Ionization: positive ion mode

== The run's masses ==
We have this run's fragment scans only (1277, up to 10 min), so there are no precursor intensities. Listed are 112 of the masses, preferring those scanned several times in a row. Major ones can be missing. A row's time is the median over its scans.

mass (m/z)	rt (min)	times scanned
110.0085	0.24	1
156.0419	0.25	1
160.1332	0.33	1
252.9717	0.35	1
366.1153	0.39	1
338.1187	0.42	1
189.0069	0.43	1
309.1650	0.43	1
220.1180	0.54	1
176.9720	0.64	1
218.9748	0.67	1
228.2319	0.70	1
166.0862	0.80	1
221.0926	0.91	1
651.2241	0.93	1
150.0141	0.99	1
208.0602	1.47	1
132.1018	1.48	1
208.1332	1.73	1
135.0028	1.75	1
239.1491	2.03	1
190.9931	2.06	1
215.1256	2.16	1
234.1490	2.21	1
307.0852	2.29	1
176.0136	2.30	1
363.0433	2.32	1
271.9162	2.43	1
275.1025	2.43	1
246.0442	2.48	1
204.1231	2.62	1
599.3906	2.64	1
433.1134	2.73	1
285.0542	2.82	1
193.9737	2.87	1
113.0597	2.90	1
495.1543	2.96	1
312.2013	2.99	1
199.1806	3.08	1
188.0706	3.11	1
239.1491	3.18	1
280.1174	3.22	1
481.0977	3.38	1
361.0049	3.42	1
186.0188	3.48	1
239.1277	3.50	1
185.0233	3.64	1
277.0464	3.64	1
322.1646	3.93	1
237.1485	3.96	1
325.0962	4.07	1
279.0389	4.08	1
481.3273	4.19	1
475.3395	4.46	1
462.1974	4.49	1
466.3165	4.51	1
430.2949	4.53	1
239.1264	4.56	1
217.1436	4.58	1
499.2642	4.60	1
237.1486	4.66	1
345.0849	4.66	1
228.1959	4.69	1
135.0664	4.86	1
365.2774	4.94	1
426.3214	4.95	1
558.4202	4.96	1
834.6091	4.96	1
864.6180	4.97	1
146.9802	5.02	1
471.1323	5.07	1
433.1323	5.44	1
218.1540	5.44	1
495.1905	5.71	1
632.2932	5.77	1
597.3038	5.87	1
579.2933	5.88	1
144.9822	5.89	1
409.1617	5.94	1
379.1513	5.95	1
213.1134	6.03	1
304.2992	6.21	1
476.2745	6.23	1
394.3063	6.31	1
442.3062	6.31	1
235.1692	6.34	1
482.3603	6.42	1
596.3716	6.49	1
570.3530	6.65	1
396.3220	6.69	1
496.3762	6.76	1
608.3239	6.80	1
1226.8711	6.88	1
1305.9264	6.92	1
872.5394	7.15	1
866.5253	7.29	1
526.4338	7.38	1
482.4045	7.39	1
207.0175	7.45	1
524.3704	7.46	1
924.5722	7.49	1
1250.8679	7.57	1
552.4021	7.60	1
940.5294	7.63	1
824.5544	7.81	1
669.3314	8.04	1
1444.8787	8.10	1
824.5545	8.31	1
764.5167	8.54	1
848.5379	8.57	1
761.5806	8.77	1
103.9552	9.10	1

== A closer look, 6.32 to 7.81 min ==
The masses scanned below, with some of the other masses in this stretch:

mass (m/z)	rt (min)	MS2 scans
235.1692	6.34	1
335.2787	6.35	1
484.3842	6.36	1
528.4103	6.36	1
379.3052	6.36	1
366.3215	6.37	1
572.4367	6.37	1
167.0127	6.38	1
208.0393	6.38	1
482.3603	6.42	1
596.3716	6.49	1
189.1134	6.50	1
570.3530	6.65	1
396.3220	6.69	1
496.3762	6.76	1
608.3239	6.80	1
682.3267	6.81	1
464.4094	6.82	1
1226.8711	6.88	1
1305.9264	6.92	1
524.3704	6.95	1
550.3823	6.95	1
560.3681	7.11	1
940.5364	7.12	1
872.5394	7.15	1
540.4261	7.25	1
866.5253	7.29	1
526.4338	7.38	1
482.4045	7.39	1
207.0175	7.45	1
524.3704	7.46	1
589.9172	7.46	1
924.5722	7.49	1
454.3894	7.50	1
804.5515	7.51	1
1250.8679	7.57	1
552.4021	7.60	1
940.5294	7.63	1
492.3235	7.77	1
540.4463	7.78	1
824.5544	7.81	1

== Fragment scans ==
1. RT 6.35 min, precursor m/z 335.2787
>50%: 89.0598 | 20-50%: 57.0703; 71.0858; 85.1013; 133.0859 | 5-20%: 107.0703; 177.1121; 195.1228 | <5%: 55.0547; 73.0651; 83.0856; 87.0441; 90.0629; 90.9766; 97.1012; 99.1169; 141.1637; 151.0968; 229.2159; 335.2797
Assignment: [M+H]+ of C18H38O5; a weak lead is 2-[2-[2-(2-decoxyethoxy)ethoxy]ethoxy]ethanol, CCCCCCCCCCOCCOCCOCCOCCO or something close to it. Likely class: Organooxygen compounds.
Peak formulas, by exact mass:
- 335.2797 C18H39O5+ precursor
- 195.1228 C8H19O5+
- 151.0968 C6H15O4+
- 107.0703 C4H11O3+
- 85.1013 C6H13+
- 71.0858 C5H11+
- 57.0703 C4H9+

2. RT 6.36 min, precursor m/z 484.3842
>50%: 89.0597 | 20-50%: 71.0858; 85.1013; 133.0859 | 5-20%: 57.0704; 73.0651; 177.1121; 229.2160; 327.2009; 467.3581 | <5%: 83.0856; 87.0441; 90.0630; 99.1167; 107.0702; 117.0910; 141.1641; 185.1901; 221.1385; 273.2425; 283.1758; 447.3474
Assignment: [M+NH4]+ of C24H50O8; a weak lead is CCCCCCCCCCOCCOCCOCCOCCOCCOCCOCCO or something close to it. Likely class: Organooxygen compounds.
Peak formulas, by exact mass:
- 467.3581 C24H51O8+ (NH3 lost)
- 327.2009 C14H31O8+
- 229.2160 C14H29O2+
- 177.1121 C8H17O4+
- 133.0859 C6H13O3+
- 89.0597 C4H9O2+
- 87.0441 C4H7O2+
- 85.1013 C6H13+
- 73.0651 C4H9O+
- 71.0858 C5H11+
- 57.0704 C4H9+

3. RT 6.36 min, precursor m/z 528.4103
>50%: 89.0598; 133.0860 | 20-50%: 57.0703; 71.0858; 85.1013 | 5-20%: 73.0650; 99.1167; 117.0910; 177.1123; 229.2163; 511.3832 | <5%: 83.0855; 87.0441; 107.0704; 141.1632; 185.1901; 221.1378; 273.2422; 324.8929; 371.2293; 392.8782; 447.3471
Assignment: [M+NH4]+ of C26H54O9; probably CCCCCCCCCCOCCOCCOCCOCCOCCOCCOCCOCCO or a near isomer. Likely class: Organooxygen compounds.
Peak formulas, by exact mass:
- 511.3832 C26H55O9+ (NH3 lost)
- 229.2163 C14H29O2+
- 177.1123 C8H17O4+
- 133.0860 C6H13O3+
- 117.0910 C6H13O2+
- 99.1167 C7H15+
- 89.0598 C4H9O2+
- 87.0441 C4H7O2+
- 85.1013 C6H13+
- 73.0650 C4H9O+
- 71.0858 C5H11+
- 57.0703 C4H9+

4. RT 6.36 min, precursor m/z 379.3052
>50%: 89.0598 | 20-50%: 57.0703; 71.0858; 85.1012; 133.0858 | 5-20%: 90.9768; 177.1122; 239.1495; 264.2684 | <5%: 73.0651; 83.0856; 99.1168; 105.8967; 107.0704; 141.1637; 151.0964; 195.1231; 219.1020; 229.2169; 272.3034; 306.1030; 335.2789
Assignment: [M+H]+ of C20H42O6; a weak lead is 2-[2-[2-[2-(2-decoxyethoxy)ethoxy]ethoxy]ethoxy]ethanol, CCCCCCCCCCOCCOCCOCCOCCOCCO or something close to it. Likely class: Organooxygen compounds.
Peak formulas, by exact mass:
- 239.1495 C10H23O6+
- 177.1122 C8H17O4+
- 133.0858 C6H13O3+
- 89.0598 C4H9O2+
- 85.1012 C6H13+
- 71.0858 C5H11+
- 57.0703 C4H9+

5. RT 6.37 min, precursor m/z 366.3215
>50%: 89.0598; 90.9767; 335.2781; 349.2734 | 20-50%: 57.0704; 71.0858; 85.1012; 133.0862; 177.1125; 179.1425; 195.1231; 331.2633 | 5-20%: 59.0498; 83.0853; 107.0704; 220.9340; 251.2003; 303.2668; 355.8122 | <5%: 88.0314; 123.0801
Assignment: Small ions: 133.0862 C6H13O3+, 107.0704 C4H11O3+, 89.0598 C4H9O2+, 85.1012 C6H13+, 83.0853 C6H11+, 71.0858 C5H11+, 59.0498 C3H7O+, 57.0704 C4H9+. Often a marker: 133.0862 (polyethylene glycol unit), 89.0598 (polyethylene glycol unit); isomers are possible. No confident formula. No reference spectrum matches.

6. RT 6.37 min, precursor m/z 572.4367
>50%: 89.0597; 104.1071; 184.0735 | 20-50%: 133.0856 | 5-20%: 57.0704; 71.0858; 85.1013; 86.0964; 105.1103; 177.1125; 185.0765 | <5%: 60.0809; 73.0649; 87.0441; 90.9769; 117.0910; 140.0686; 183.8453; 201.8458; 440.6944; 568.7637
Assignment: Small ions: 104.1071 C5H14NO+, 89.0597 C4H9O2+, 86.0964 C5H12N+, 85.1013 C6H13+, 71.0858 C5H11+, 57.0704 C4H9+. Often a marker: 104.1071 (choline), 89.0597 (polyethylene glycol unit); isomers are possible. No confident formula. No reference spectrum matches.

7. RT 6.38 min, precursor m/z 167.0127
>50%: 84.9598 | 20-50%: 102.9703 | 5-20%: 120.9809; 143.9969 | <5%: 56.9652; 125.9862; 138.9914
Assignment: Reads as inorganic or metal-containing ion.

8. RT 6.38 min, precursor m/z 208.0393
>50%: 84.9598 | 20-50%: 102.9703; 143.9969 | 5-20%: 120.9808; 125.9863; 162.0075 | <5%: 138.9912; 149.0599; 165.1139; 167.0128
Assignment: Probably not a sample metabolite as such: calcium adduct ion, CaC7H10N3O2+.

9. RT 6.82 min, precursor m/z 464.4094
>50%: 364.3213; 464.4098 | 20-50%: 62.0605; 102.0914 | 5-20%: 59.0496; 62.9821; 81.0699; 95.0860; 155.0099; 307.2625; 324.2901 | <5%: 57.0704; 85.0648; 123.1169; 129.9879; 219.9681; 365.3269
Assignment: C29H54NO3+; most likely C29H53NO3 as [M+H]+. No structure assigned. Likely class: Fatty Acyls.
Peak formulas, by exact mass:
- 464.4098 C29H54NO3+ precursor
- 364.3213 C23H42NO2+
- 324.2901 C20H38NO2+
- 307.2625 C20H35O2+
- 123.1169 C9H15+
- 102.0914 C5H12NO+
- 95.0860 C7H11+
- 85.0648 C5H9O+
- 81.0699 C6H9+
- 62.0605 C2H8NO+
- 59.0496 C3H7O+
- 57.0704 C4H9+
Ranked candidates for C29H53NO3 [M+H]+:
- 20% CCCCCC=CCC=CCCCCCCCC(=O)OCCN1C(C)(C)CC(O)CC1(C)C (in silico)
- 80% none of these

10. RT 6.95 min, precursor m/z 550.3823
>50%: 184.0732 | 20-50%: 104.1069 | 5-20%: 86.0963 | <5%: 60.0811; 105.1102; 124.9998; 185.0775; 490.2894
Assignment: Small ions: 104.1069 C5H14NO+, 86.0963 C5H12N+. Often a marker: 104.1069 (choline); isomers are possible. No confident formula. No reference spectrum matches.

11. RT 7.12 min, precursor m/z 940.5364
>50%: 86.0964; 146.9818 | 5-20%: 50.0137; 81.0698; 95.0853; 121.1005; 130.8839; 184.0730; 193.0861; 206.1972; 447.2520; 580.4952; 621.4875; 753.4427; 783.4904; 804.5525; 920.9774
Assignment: Small ions: 95.0853 C7H11+, 86.0964 C5H12N+, 81.0698 C6H9+. No confident formula. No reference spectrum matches.

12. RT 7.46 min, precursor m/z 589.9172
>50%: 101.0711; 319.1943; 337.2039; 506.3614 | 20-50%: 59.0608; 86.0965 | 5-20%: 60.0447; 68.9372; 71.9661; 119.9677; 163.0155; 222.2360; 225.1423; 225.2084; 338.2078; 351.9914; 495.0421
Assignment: Small ions: 101.0711 C4H9N2O+, 86.0965 C5H12N+, 60.0447 C2H6NO+, 59.0608 C2H7N2+. Often a marker: 86.0965 (leucine or isoleucine immonium); isomers are possible. No confident formula. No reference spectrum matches.

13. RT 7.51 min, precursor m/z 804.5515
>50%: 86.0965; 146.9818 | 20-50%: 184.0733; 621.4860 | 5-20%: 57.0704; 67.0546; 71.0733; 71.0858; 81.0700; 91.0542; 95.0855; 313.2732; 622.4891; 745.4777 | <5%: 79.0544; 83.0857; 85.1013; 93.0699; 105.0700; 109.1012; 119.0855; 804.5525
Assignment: C44H80NNaO8P+; most likely C44H80NO8P as [M+Na]+. No structure assigned. Likely class: Glycerophospholipids.
Peak formulas, by exact mass:
- 804.5525 C44H80NNaO8P+ precursor
- 745.4777 C41H71NaO8P+ (C3H9N lost)
- 313.2732 C19H37O3+
- 146.9818 C2H5NaO4P+
- 119.0855 C9H11+
- 109.1012 C8H13+
- 105.0700 C8H9+
- 95.0855 C7H11+
- 91.0542 C7H7+
- 86.0965 C5H12N+
- 85.1013 C6H13+
- 81.0700 C6H9+
- 71.0858 C5H11+
- 67.0546 C5H7+
- 57.0704 C4H9+

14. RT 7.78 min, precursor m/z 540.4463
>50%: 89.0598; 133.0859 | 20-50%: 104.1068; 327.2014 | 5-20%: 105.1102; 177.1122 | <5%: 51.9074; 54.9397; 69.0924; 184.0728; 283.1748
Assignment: Composition C28H62NO8+; not identified further. Likely class: Organooxygen compounds.
Peak formulas, by exact mass:
- 327.2014 C14H31O8+

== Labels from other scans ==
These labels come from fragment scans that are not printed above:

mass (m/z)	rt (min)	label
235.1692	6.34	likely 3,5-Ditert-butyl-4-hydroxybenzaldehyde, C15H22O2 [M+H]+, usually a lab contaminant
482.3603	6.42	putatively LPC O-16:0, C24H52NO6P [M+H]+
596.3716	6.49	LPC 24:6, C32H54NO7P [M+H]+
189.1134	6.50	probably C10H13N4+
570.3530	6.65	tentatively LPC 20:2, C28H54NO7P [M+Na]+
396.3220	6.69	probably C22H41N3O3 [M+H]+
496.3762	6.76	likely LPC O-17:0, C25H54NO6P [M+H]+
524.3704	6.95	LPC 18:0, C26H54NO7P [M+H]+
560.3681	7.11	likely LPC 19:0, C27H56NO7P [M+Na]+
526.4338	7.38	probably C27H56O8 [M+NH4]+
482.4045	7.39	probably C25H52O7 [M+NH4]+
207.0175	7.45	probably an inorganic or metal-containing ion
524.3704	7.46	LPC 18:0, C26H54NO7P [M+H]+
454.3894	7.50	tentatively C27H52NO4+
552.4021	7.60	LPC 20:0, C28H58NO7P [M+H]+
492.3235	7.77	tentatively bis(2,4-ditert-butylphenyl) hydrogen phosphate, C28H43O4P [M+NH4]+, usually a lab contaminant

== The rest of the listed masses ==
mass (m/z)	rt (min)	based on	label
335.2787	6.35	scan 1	tentatively 2-[2-[2-(2-decoxyethoxy)ethoxy]ethoxy]ethanol or an isomer, C18H38O5 [M+H]+, usually a lab contaminant
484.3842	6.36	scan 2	tentatively CCCCCCCCCCOCCOCCOCCOCCOCCOCCOCCO or an isomer, C24H50O8 [M+NH4]+, usually a lab contaminant
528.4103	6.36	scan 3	likely CCCCCCCCCCOCCOCCOCCOCCOCCOCCOCCOCCO or an isomer, C26H54O9 [M+NH4]+, usually a lab contaminant
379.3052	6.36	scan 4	tentatively 2-[2-[2-[2-(2-decoxyethoxy)ethoxy]ethoxy]ethoxy]ethanol or an isomer, C20H42O6 [M+H]+, usually a lab contaminant
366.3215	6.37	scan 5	no label
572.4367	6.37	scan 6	no label
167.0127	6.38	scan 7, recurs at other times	probably an inorganic or metal-containing ion (perhaps background, or a peak's tail)
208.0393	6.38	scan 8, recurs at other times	probably a calcium adduct ion (perhaps background, or a peak's tail)
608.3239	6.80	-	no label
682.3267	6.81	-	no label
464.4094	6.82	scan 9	probably C29H53NO3 [M+H]+
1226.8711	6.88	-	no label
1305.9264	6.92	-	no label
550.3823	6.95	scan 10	no label
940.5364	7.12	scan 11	no label
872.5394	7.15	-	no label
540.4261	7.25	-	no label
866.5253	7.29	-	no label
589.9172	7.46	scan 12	no label
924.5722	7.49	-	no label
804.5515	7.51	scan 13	probably C44H80NO8P [M+Na]+
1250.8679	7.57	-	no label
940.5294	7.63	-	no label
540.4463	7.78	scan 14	C28H62NO8+
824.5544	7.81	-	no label